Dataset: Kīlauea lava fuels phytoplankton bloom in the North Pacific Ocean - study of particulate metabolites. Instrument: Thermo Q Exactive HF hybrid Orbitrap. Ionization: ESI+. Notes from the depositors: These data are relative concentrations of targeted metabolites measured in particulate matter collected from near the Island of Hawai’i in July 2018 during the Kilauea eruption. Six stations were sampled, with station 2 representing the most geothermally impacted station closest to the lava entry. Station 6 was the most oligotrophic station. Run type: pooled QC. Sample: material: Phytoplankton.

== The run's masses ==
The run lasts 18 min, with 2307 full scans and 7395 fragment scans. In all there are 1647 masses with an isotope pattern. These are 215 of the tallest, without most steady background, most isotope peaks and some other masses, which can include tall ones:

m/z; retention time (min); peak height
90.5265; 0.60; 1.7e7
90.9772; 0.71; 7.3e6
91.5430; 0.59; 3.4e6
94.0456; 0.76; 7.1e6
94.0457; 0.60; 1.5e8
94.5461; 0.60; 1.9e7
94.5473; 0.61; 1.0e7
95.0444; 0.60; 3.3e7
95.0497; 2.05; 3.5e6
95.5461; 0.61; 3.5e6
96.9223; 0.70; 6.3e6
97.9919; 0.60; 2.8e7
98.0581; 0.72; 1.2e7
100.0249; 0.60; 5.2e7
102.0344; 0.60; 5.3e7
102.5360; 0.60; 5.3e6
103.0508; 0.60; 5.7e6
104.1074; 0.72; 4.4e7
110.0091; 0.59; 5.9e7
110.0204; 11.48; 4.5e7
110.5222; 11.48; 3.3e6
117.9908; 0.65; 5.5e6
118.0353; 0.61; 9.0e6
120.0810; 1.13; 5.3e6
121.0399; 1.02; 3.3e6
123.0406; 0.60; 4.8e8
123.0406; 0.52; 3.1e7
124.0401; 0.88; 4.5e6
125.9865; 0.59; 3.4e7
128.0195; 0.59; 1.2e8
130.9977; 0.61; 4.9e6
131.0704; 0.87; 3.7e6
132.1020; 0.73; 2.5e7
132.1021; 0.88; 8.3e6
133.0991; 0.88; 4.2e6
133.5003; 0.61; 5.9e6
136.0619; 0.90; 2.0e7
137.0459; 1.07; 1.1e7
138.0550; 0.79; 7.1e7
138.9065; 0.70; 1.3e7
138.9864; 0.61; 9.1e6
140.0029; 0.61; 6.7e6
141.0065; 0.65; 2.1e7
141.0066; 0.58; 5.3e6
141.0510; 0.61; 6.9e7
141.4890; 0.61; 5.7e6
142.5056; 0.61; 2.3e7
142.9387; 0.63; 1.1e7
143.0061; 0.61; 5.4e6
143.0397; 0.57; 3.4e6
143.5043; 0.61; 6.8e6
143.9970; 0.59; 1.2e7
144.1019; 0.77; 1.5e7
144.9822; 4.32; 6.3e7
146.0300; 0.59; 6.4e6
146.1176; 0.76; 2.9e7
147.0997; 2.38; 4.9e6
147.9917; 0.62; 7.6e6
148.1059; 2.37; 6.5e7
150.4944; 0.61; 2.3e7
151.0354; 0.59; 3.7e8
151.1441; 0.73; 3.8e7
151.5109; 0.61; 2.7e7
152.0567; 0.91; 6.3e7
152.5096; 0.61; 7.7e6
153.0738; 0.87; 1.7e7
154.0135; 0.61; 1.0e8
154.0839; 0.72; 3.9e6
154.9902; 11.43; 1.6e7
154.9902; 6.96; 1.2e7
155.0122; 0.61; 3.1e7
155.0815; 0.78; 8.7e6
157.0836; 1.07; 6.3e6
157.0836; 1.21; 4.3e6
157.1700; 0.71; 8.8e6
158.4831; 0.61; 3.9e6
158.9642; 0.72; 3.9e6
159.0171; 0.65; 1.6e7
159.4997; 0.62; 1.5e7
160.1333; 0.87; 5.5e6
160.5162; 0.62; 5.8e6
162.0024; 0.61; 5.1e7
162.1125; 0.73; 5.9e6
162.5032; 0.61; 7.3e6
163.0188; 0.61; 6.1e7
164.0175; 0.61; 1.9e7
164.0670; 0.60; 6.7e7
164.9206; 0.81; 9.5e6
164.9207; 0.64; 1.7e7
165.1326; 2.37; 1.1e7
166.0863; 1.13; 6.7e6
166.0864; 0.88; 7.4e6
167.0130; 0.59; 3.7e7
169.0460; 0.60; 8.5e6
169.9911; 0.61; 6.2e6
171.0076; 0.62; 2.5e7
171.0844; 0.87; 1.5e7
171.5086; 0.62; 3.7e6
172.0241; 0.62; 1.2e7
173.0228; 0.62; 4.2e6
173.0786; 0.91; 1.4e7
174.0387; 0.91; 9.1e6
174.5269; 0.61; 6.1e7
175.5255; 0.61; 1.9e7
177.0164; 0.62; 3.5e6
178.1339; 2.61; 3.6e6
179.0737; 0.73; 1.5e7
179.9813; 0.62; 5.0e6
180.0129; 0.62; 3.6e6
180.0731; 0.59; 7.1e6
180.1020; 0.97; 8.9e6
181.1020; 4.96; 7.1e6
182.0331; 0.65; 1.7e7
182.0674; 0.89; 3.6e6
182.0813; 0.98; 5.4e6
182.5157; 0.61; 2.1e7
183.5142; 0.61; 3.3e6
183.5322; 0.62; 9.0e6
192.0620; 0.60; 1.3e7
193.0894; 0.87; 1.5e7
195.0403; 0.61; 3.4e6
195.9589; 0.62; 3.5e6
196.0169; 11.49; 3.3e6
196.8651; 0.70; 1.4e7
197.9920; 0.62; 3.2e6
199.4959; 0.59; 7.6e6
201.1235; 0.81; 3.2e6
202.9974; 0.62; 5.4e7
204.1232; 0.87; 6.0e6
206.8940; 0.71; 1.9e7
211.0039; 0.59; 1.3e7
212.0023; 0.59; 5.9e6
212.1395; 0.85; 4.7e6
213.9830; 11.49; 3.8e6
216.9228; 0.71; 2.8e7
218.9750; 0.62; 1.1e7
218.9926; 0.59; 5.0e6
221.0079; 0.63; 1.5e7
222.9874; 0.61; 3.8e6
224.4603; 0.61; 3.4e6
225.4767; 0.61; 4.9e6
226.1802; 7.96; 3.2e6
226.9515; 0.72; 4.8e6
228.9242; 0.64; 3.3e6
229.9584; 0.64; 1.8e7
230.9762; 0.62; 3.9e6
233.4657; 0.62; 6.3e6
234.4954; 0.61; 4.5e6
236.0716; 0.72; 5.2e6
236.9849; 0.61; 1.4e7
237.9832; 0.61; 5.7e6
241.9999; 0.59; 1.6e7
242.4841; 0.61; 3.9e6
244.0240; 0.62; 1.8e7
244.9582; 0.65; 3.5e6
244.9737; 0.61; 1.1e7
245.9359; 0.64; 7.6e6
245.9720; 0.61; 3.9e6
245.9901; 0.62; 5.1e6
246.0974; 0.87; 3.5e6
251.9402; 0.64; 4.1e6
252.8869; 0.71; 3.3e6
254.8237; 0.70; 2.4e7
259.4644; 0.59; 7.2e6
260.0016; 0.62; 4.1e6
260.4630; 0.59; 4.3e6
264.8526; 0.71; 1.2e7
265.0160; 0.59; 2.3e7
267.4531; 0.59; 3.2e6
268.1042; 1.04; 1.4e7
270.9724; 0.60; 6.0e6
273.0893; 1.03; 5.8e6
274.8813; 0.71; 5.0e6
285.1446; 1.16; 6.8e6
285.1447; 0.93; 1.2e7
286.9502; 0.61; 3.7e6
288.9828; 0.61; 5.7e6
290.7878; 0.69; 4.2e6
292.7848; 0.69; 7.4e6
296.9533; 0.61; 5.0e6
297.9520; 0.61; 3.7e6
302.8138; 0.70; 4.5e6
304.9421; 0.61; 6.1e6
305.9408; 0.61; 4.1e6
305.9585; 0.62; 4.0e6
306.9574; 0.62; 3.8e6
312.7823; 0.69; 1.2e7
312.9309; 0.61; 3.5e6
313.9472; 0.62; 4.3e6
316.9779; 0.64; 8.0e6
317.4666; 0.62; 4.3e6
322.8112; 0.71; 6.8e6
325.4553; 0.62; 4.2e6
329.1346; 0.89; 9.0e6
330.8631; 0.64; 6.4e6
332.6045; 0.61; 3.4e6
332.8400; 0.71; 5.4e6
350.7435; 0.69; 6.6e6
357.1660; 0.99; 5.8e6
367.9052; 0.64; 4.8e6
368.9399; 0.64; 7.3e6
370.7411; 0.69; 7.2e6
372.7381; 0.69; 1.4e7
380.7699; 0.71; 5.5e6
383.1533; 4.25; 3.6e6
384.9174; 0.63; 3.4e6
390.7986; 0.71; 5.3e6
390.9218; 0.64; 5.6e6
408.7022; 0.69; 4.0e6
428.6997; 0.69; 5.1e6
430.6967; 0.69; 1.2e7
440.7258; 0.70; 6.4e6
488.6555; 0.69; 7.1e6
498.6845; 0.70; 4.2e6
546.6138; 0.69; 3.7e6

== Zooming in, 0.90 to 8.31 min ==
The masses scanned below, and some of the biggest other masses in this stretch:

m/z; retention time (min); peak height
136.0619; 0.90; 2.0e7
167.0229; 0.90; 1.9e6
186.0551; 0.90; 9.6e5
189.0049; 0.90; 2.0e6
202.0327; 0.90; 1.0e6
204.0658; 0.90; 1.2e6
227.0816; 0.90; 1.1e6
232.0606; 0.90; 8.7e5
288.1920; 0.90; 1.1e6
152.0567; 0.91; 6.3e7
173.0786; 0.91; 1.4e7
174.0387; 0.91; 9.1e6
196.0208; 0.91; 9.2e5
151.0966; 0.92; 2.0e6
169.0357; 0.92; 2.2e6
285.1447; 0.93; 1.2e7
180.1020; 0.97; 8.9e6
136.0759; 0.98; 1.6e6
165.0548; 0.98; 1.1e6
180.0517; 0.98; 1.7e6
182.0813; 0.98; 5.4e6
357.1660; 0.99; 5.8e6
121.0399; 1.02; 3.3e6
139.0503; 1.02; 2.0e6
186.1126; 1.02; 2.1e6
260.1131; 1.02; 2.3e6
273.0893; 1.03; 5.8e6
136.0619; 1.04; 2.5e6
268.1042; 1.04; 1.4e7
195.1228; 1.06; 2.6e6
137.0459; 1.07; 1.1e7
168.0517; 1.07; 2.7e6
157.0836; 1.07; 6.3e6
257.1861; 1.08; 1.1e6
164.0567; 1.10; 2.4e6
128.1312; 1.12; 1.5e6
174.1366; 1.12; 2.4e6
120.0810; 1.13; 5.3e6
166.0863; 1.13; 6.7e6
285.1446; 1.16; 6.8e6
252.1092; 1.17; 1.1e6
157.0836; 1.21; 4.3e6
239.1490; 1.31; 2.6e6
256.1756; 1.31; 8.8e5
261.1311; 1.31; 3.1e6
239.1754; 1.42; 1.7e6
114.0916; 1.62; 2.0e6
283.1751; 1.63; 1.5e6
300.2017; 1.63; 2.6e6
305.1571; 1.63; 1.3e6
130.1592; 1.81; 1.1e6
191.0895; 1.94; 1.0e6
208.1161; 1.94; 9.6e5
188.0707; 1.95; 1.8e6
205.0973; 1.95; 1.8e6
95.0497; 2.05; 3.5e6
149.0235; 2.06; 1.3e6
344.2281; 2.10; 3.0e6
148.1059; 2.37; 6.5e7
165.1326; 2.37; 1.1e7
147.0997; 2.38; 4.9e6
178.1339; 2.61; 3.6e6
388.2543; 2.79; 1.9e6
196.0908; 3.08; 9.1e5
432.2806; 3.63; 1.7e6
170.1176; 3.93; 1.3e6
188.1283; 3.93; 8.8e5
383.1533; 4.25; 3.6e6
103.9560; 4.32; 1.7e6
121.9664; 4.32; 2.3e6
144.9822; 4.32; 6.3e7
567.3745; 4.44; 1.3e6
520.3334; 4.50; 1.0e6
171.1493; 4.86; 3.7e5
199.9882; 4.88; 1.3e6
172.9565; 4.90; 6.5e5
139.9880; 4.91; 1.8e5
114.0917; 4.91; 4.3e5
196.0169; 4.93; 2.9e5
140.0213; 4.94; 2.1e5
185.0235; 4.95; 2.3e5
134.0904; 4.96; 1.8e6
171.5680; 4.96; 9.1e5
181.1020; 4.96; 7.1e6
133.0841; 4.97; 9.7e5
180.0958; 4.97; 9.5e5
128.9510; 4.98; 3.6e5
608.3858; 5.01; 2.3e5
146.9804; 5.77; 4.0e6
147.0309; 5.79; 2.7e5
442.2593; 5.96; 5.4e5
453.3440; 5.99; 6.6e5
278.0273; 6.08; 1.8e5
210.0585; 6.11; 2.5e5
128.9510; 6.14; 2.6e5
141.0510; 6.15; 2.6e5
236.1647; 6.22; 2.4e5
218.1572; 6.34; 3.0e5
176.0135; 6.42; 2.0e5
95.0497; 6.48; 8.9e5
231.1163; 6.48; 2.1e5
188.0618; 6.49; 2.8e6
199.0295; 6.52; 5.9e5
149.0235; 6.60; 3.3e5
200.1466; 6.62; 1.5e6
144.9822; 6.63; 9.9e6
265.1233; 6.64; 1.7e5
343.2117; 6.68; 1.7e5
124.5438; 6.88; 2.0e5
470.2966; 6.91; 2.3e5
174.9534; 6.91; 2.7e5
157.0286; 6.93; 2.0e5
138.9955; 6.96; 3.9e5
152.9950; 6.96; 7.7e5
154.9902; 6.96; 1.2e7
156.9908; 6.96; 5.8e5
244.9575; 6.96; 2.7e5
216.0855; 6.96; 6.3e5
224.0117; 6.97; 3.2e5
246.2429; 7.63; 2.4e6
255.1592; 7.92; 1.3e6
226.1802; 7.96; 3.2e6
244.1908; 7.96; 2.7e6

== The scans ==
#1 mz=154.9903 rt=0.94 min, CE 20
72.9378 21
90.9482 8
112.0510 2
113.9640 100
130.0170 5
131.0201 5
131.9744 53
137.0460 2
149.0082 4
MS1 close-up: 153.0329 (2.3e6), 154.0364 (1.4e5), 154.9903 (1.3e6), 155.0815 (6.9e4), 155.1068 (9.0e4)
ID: Likely inorganic or metal-containing ion.

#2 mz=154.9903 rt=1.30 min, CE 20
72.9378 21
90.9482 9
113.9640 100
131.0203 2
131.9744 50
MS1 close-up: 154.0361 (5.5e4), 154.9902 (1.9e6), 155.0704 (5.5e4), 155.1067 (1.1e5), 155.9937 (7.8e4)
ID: Likely inorganic or metal-containing ion.

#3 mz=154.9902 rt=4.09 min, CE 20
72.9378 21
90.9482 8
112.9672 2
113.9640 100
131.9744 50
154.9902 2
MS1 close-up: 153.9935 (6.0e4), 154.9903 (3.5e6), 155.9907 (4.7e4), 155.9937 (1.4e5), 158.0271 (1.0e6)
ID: Likely inorganic or metal-containing ion.

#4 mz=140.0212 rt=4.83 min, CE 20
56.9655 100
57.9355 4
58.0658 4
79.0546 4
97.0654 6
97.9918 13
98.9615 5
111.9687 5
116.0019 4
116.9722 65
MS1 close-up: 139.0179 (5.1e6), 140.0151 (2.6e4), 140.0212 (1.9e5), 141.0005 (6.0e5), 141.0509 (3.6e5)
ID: Likely inorganic or metal-containing ion. The spectrum may be mixed.

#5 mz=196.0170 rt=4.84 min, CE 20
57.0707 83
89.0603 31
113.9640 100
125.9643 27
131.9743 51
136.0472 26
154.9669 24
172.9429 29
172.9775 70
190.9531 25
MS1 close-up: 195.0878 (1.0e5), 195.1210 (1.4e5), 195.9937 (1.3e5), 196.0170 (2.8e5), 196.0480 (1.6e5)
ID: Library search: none. No confident formula. The spectrum may be mixed.

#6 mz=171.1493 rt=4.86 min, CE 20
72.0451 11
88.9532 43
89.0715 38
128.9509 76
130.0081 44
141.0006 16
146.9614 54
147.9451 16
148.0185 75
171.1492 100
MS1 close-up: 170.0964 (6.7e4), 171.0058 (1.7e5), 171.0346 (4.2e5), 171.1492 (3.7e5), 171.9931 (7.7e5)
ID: Ion formula probably C9H19N2O+. Some main peaks are unassigned, so the spectrum may be mixed. The spectrum may be mixed.

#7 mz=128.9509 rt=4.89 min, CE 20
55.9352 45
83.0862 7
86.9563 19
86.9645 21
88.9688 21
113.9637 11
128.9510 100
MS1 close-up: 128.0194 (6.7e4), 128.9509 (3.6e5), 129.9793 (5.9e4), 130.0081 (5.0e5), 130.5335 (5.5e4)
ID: Likely inorganic or metal-containing ion.

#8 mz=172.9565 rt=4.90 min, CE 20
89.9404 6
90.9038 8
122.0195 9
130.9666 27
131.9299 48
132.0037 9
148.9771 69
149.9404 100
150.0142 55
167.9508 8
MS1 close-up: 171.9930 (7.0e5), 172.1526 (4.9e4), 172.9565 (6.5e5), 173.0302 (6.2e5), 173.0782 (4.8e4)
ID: Likely inorganic or metal-containing ion. The spectrum may be mixed.

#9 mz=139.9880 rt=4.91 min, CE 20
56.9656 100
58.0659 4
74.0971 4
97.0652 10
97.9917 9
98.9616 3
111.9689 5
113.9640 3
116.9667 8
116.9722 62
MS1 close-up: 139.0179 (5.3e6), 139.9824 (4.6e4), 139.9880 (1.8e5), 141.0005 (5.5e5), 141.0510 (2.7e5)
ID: Likely inorganic or metal-containing ion. The spectrum may be mixed.

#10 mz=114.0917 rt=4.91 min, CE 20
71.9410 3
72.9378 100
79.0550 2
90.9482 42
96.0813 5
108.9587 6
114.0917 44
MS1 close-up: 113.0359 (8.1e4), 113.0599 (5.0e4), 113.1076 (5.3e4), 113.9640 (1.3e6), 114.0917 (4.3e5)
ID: Ion formula probably C6H12NO+. Some main peaks are unassigned, so the spectrum may be mixed. The spectrum may be mixed.

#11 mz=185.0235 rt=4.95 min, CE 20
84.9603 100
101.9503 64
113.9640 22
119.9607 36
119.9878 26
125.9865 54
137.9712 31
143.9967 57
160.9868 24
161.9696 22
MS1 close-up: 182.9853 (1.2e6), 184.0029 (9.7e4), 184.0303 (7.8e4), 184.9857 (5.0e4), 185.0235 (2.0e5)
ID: Likely inorganic or metal-containing ion.

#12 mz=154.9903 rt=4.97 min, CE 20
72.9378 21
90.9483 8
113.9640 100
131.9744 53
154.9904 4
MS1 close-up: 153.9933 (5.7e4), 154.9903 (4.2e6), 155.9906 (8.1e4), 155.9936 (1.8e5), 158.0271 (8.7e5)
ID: Likely inorganic or metal-containing ion.

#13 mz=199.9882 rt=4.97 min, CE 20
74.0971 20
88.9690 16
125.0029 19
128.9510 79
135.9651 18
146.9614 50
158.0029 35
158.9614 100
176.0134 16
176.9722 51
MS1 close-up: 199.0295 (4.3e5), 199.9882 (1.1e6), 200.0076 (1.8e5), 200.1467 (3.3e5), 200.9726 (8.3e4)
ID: Likely inorganic or metal-containing ion.

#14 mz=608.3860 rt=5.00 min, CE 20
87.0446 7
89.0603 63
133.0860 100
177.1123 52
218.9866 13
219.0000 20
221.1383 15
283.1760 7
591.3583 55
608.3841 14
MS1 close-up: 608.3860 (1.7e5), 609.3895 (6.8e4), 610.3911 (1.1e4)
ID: Level 3: C26H54O14 | [M+NH4]+ | HO-PEG13-OH or isomer | OCCOCCOCCOCCOCCOCCOCCOCCOCCOCCOCCOCCOCCO.
Annotated peaks: 87.0446 C4H7O2+; 89.0603 C4H9O2+; 133.0860 C6H13O3+; 177.1123 C8H17O4+; 221.1383 C10H21O5+; 608.3841 precursor

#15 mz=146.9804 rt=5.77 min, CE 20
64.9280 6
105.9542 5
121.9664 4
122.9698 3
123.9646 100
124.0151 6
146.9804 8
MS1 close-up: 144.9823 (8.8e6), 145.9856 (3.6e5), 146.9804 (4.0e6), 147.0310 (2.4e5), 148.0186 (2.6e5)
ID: Likely inorganic or metal-containing ion. This scan alone may not settle the call.

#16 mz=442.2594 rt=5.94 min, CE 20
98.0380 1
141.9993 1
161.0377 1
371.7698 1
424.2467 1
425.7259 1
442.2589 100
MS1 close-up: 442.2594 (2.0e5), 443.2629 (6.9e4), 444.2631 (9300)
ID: The ion is C26H36NO5+. This scan alone may not settle the call.

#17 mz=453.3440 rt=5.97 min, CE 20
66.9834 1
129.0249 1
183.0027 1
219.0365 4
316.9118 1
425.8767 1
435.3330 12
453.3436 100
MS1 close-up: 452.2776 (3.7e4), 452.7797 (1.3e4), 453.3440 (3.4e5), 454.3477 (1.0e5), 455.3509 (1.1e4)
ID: Tentatively O=C1CCCCC(=O)NCCCCCCNC(=O)CCCCC(=O)NCCCCCCN1 (C24H44N4O4, [M+H]+). This scan alone may not settle the call.
Chance of each structure for C24H44N4O4 [M+H]+: O=C1CCCCC(=O)NCCCCCCNC(=O)CCCCC(=O)NCCCCCCN1: 63%; other: 37%
Annotated peaks: 435.3330 C24H43N4O3+ (H2O lost); 453.3436 precursor

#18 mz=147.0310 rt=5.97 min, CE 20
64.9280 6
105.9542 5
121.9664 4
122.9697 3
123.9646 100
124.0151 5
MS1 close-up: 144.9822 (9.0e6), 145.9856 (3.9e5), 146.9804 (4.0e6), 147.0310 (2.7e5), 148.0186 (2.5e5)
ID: Likely inorganic or metal-containing ion. The spectrum may be mixed.

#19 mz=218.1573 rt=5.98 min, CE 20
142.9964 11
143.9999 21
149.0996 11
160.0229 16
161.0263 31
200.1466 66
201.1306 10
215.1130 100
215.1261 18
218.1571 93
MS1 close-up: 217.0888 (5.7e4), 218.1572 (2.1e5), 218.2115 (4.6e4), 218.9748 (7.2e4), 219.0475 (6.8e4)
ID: Ion formula probably C11H24NOS+.

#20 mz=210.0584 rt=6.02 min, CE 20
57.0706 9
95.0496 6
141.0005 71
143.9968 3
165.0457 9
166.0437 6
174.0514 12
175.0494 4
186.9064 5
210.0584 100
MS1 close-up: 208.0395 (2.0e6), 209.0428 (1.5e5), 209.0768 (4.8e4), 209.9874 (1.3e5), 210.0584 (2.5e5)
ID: The ion is C10H12NO2S+. This scan alone may not settle the call.
Annotated peaks: 57.0706 C4H9+; 95.0496 C6H7O+; 141.0005 C6H5O2S+ (C4H7N lost); 210.0584 precursor

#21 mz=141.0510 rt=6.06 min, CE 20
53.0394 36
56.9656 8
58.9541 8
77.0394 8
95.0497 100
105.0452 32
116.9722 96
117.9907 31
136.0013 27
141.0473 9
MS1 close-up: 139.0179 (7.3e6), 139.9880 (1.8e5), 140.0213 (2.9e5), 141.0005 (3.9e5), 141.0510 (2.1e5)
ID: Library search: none. No confident formula. The spectrum may be mixed.

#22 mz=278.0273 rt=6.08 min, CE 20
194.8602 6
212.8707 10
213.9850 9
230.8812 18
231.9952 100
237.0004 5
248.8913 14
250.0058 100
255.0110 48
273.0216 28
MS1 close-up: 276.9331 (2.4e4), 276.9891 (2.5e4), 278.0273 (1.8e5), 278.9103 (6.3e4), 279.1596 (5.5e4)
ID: Likely metal adduct ion.

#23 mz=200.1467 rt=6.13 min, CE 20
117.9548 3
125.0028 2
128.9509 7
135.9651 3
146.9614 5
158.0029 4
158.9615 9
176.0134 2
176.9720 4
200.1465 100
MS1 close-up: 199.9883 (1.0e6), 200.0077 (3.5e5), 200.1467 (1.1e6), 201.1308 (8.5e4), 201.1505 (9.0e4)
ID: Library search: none. No confident formula. The spectrum may be mixed.

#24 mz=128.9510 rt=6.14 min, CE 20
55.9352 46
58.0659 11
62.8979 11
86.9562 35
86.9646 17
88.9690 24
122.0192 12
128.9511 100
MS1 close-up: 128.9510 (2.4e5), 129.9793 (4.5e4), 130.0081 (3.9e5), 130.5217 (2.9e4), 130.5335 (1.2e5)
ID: Likely inorganic or metal-containing ion.

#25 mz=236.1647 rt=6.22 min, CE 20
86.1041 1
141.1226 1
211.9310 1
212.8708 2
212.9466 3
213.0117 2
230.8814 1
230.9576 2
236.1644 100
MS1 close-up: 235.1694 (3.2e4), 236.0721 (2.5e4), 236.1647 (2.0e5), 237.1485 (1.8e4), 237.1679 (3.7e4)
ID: Ion formula probably C14H22NO2+.

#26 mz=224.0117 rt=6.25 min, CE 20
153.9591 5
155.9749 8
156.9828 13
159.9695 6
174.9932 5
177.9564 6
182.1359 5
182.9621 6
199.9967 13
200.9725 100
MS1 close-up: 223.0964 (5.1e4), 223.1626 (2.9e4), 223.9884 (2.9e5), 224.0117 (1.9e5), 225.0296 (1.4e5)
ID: Likely inorganic or metal-containing ion. The spectrum may be mixed.

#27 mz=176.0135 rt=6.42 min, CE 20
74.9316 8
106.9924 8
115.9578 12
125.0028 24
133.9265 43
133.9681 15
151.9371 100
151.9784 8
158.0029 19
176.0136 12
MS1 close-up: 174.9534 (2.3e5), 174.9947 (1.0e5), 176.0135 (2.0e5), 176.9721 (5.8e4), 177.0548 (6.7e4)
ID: Likely inorganic or metal-containing ion.

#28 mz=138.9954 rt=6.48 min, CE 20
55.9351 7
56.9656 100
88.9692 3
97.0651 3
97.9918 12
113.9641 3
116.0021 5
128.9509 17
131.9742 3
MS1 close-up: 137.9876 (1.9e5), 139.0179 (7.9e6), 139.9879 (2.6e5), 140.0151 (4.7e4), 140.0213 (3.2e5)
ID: Likely inorganic or metal-containing ion. The spectrum may be mixed.

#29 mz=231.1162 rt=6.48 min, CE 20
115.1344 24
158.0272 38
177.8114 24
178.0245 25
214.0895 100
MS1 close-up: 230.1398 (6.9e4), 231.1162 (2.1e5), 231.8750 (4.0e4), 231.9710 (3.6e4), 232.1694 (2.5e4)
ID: Ion formula probably C10H19N2O2S+.
Annotated peaks: 158.0272 C6H8NO2S+ (C4H11N lost); 214.0895 C10H16NO2S+ (NH3 lost)

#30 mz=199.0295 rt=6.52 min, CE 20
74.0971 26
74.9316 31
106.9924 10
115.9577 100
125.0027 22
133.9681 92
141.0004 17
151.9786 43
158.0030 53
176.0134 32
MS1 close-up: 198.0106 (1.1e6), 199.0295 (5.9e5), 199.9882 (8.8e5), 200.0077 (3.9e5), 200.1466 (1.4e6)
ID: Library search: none. No confident formula.

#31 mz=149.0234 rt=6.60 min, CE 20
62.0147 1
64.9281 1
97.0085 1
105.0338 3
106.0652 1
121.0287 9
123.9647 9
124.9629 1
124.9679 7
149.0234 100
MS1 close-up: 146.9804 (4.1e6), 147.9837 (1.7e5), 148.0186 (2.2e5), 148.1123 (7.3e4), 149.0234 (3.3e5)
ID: Ion formula probably C8H5O3+.

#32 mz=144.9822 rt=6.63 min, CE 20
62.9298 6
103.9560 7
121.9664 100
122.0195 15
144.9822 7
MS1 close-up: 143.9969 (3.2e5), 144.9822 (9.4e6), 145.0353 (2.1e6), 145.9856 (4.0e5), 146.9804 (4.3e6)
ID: Likely inorganic or metal-containing ion.

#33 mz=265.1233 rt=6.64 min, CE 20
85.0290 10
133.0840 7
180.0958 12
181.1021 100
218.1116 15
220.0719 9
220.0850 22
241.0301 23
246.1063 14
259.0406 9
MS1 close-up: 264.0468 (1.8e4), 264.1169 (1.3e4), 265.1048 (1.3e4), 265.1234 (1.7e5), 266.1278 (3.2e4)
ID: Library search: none. Formula candidates: C13H22NaO2S+ 0.10.

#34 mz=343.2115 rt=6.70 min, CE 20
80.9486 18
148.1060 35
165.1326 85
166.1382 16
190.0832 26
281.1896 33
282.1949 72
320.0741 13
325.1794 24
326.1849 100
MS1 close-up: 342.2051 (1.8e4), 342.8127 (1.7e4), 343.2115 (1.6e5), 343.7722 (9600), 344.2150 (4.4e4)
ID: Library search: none. No confident formula. Losses from the precursor: NH3 to 326.1849.

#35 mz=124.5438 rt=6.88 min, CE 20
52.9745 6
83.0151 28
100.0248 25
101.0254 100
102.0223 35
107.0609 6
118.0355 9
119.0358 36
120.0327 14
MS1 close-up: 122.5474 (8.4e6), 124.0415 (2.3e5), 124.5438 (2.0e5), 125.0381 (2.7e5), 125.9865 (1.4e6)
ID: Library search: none. No confident formula. The spectrum may be mixed.

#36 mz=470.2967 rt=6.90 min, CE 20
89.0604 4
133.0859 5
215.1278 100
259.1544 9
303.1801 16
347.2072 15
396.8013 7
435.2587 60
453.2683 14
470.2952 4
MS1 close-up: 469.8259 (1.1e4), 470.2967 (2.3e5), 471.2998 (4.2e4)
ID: C21H44NO10+; most likely C21H40O10 as [M+NH4]+. No structure assigned.
Chance of each structure for C21H40O10 [M+NH4]+: O=C(O)CCCCCCCC(=O)OCCOCCOCCOCCOCCOCCO (in silico): 17%; other: 83%
Annotated peaks: 89.0604 C4H9O2+; 133.0859 C6H13O3+; 215.1278 C11H19O4+; 435.2587 C21H39O9+ (H2O + NH3 lost); 470.2952 precursor

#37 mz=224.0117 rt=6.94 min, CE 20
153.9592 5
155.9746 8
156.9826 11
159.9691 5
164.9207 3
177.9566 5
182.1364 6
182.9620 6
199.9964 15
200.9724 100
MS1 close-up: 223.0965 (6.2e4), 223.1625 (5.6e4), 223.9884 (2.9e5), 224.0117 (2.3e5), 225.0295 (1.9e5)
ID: Likely inorganic or metal-containing ion. The spectrum may be mixed.

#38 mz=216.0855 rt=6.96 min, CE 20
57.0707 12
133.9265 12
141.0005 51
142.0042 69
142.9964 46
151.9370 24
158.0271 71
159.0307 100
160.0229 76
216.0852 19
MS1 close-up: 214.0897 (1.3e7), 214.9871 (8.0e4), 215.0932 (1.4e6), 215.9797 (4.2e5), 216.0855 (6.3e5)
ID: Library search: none. No confident formula. Losses from the precursor: C4H8 to 160.0229.

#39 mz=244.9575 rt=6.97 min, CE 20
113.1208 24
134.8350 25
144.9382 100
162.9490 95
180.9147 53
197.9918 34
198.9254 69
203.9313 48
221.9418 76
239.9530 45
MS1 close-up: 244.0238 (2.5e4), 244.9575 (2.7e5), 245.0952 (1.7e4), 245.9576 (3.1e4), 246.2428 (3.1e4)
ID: Likely inorganic or metal-containing ion.

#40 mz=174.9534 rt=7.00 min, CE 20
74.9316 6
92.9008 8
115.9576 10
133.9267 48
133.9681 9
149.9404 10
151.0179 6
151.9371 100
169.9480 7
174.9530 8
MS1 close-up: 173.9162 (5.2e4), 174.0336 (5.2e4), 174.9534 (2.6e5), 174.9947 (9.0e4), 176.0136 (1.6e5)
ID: Likely inorganic or metal-containing ion.

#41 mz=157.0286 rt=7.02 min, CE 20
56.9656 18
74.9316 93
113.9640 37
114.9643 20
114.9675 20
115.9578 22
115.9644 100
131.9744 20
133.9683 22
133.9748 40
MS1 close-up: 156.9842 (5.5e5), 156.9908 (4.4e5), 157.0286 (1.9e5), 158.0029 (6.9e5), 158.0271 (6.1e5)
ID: Likely inorganic or metal-containing ion. The spectrum may be mixed.

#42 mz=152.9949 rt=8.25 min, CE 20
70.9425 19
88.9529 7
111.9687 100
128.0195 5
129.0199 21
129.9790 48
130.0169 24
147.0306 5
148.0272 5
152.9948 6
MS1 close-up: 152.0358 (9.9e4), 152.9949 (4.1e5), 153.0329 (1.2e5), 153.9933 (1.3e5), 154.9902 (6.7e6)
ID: Likely inorganic or metal-containing ion. This scan alone may not settle the call.

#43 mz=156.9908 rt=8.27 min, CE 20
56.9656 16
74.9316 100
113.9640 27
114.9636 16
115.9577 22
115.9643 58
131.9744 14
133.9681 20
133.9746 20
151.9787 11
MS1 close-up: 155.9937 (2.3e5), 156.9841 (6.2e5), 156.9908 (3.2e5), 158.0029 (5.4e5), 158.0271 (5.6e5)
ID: Likely inorganic or metal-containing ion. The spectrum may be mixed.

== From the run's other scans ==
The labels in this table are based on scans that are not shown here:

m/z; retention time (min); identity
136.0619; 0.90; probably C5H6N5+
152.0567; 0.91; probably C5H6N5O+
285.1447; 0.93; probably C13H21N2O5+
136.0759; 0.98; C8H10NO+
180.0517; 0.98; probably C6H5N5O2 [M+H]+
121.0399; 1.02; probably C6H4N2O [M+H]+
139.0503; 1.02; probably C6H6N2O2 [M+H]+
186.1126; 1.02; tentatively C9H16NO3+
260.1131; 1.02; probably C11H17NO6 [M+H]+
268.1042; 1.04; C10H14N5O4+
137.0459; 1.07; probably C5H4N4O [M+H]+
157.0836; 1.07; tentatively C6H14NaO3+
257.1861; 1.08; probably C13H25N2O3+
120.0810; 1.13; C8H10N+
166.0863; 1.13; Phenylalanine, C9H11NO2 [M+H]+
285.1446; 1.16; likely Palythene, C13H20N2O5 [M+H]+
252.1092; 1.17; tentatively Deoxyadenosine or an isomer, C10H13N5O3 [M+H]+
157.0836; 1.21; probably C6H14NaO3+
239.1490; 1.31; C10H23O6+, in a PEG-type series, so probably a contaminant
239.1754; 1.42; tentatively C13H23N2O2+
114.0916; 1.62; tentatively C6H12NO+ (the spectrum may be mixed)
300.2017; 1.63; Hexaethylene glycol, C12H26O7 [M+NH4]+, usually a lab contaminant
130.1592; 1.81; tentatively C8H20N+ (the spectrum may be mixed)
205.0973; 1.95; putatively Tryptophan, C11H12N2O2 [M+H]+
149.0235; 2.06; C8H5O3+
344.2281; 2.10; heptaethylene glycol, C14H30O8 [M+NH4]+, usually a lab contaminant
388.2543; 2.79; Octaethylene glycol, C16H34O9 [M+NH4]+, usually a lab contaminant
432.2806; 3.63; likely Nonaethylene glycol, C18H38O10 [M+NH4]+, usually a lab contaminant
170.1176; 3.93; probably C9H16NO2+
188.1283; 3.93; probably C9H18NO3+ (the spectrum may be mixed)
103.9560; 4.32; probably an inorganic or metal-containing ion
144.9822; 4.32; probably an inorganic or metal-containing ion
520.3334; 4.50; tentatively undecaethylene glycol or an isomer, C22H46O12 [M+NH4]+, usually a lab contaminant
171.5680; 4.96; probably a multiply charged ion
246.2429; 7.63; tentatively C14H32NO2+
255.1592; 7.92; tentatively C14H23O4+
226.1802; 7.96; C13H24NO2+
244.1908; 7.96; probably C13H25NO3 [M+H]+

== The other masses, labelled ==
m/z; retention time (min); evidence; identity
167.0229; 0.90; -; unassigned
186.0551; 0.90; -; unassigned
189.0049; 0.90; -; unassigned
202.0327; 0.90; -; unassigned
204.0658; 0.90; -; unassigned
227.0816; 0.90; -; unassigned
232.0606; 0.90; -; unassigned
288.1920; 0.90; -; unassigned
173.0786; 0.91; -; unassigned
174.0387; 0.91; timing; probably [M+Na]+ of the molecule that gives 152.0567 (C5H5N5O)
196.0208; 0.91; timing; probably [M+2Na-H]+ of the molecule that gives 152.0567 (C5H5N5O)
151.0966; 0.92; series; likely a PEG-type polymer or detergent, one of a series 44.026 Da apart in neutral mass
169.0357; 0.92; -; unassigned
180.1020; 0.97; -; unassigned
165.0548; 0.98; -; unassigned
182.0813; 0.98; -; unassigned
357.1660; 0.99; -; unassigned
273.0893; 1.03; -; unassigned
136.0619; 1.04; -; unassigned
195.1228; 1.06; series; likely a PEG-type polymer or detergent, one of a series 44.026 Da apart in neutral mass
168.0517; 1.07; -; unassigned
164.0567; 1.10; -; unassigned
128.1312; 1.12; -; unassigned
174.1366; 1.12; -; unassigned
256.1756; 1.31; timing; probably [M+NH4]+ of the molecule that gives 239.1490 (C10H22O6), in a PEG-type series, so probably a contaminant
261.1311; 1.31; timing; probably [M+Na]+ of the molecule that gives 239.1490 (C10H22O6), in a PEG-type series, so probably a contaminant
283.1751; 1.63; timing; probably [M+H]+ of the molecule that gives 300.2017 (Hexaethylene glycol), usually a lab contaminant
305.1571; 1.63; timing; probably [M+Na]+ of the molecule that gives 300.2017 (Hexaethylene glycol), usually a lab contaminant
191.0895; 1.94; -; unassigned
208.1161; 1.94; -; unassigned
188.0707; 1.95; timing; probably [M+H-NH3]+ of the molecule that gives 205.0973 (putatively Tryptophan)
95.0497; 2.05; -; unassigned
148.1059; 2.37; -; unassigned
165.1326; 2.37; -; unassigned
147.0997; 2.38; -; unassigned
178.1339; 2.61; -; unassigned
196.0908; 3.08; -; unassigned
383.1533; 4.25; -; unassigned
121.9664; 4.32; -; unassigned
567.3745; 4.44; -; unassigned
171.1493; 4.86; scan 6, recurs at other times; tentatively C9H19N2O+ (the spectrum may be mixed) (perhaps background, or a peak's tail)
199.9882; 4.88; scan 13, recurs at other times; probably an inorganic or metal-containing ion (perhaps background, or a peak's tail)
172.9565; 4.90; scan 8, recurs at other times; probably an inorganic or metal-containing ion (perhaps background, or a peak's tail)
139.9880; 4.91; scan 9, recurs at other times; probably an inorganic or metal-containing ion (perhaps background, or a peak's tail)
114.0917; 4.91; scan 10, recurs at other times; tentatively C6H12NO+ (the spectrum may be mixed) (perhaps background, or a peak's tail)
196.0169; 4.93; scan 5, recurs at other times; unassigned (perhaps background, or a peak's tail)
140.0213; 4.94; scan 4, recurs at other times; probably an inorganic or metal-containing ion (perhaps background, or a peak's tail)
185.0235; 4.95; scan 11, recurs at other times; probably an inorganic or metal-containing ion (perhaps background, or a peak's tail)
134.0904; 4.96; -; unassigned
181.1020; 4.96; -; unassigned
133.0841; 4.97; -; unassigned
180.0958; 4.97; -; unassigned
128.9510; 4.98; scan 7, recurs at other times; probably an inorganic or metal-containing ion (perhaps background, or a peak's tail)
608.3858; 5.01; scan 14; tentatively HO-PEG13-OH or an isomer, C26H54O14 [M+NH4]+, usually a lab contaminant
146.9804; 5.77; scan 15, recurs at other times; probably an inorganic or metal-containing ion (perhaps background, or a peak's tail)
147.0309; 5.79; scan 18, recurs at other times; probably an inorganic or metal-containing ion (perhaps background, or a peak's tail)
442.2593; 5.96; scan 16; probably C26H36NO5+
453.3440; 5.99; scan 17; tentatively O=C1CCCCC(=O)NCCCCCCNC(=O)CCCCC(=O)NCCCCCCN1, C24H44N4O4 [M+H]+, usually a lab contaminant
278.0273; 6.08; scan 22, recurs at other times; probably a metal adduct ion (perhaps background, or a peak's tail)
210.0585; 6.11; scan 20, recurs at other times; probably C10H12NO2S+ (perhaps background, or a peak's tail)
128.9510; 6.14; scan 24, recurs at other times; probably an inorganic or metal-containing ion (perhaps background, or a peak's tail)
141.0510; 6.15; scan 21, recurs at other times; unassigned (perhaps background, or a peak's tail)
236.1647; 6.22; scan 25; tentatively C14H22NO2+
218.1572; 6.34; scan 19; tentatively C11H24NOS+
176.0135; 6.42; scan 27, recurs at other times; probably an inorganic or metal-containing ion (perhaps background, or a peak's tail)
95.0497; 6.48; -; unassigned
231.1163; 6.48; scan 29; tentatively C10H19N2O2S+
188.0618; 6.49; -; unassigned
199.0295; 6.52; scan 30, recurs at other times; unassigned (perhaps background, or a peak's tail)
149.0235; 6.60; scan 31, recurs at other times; tentatively C8H5O3+ (perhaps background, or a peak's tail)
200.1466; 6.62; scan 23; unassigned
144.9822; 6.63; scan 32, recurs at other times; probably an inorganic or metal-containing ion (perhaps background, or a peak's tail)
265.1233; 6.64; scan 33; unassigned
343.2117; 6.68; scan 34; unassigned
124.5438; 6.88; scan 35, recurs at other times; unassigned (perhaps background, or a peak's tail)
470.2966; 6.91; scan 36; probably C21H40O10 [M+NH4]+
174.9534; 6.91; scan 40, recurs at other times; probably an inorganic or metal-containing ion (perhaps background, or a peak's tail)
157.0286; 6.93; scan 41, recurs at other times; probably an inorganic or metal-containing ion (perhaps background, or a peak's tail)
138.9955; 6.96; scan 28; probably an inorganic or metal-containing ion
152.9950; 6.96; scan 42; probably an inorganic or metal-containing ion
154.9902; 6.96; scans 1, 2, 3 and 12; probably an inorganic or metal-containing ion
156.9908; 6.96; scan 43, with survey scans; probably an isotope peak of 154.9902
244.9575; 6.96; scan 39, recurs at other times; probably an inorganic or metal-containing ion (perhaps background, or a peak's tail)
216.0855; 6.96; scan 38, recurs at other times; unassigned (perhaps background, or a peak's tail)
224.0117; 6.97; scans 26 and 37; probably an inorganic or metal-containing ion

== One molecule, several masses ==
- At 0.91 min, 3 masses probably come from one molecule, C5H5N5O: 152.0567 [M+H]+, 174.0387 [M+Na]+ and 196.0208 [M+2Na-H]+.
- At 1.31 min, 3 masses probably come from one molecule, C10H22O6, in a PEG-type series, so probably a contaminant: 239.1490 [M+H]+, 261.1311 [M+Na]+ and 256.1756 [M+NH4]+.
- At 1.63 min, 3 masses probably come from one molecule, Hexaethylene glycol (C12H26O7), usually a lab contaminant: 300.2017 [M+NH4]+, 283.1751 [M+H]+ and 305.1571 [M+Na]+.
- At 1.95 min, 2 masses probably come from one molecule, putatively Tryptophan (C11H12N2O2): 205.0973 [M+H]+ and 188.0707 [M+H-NH3]+.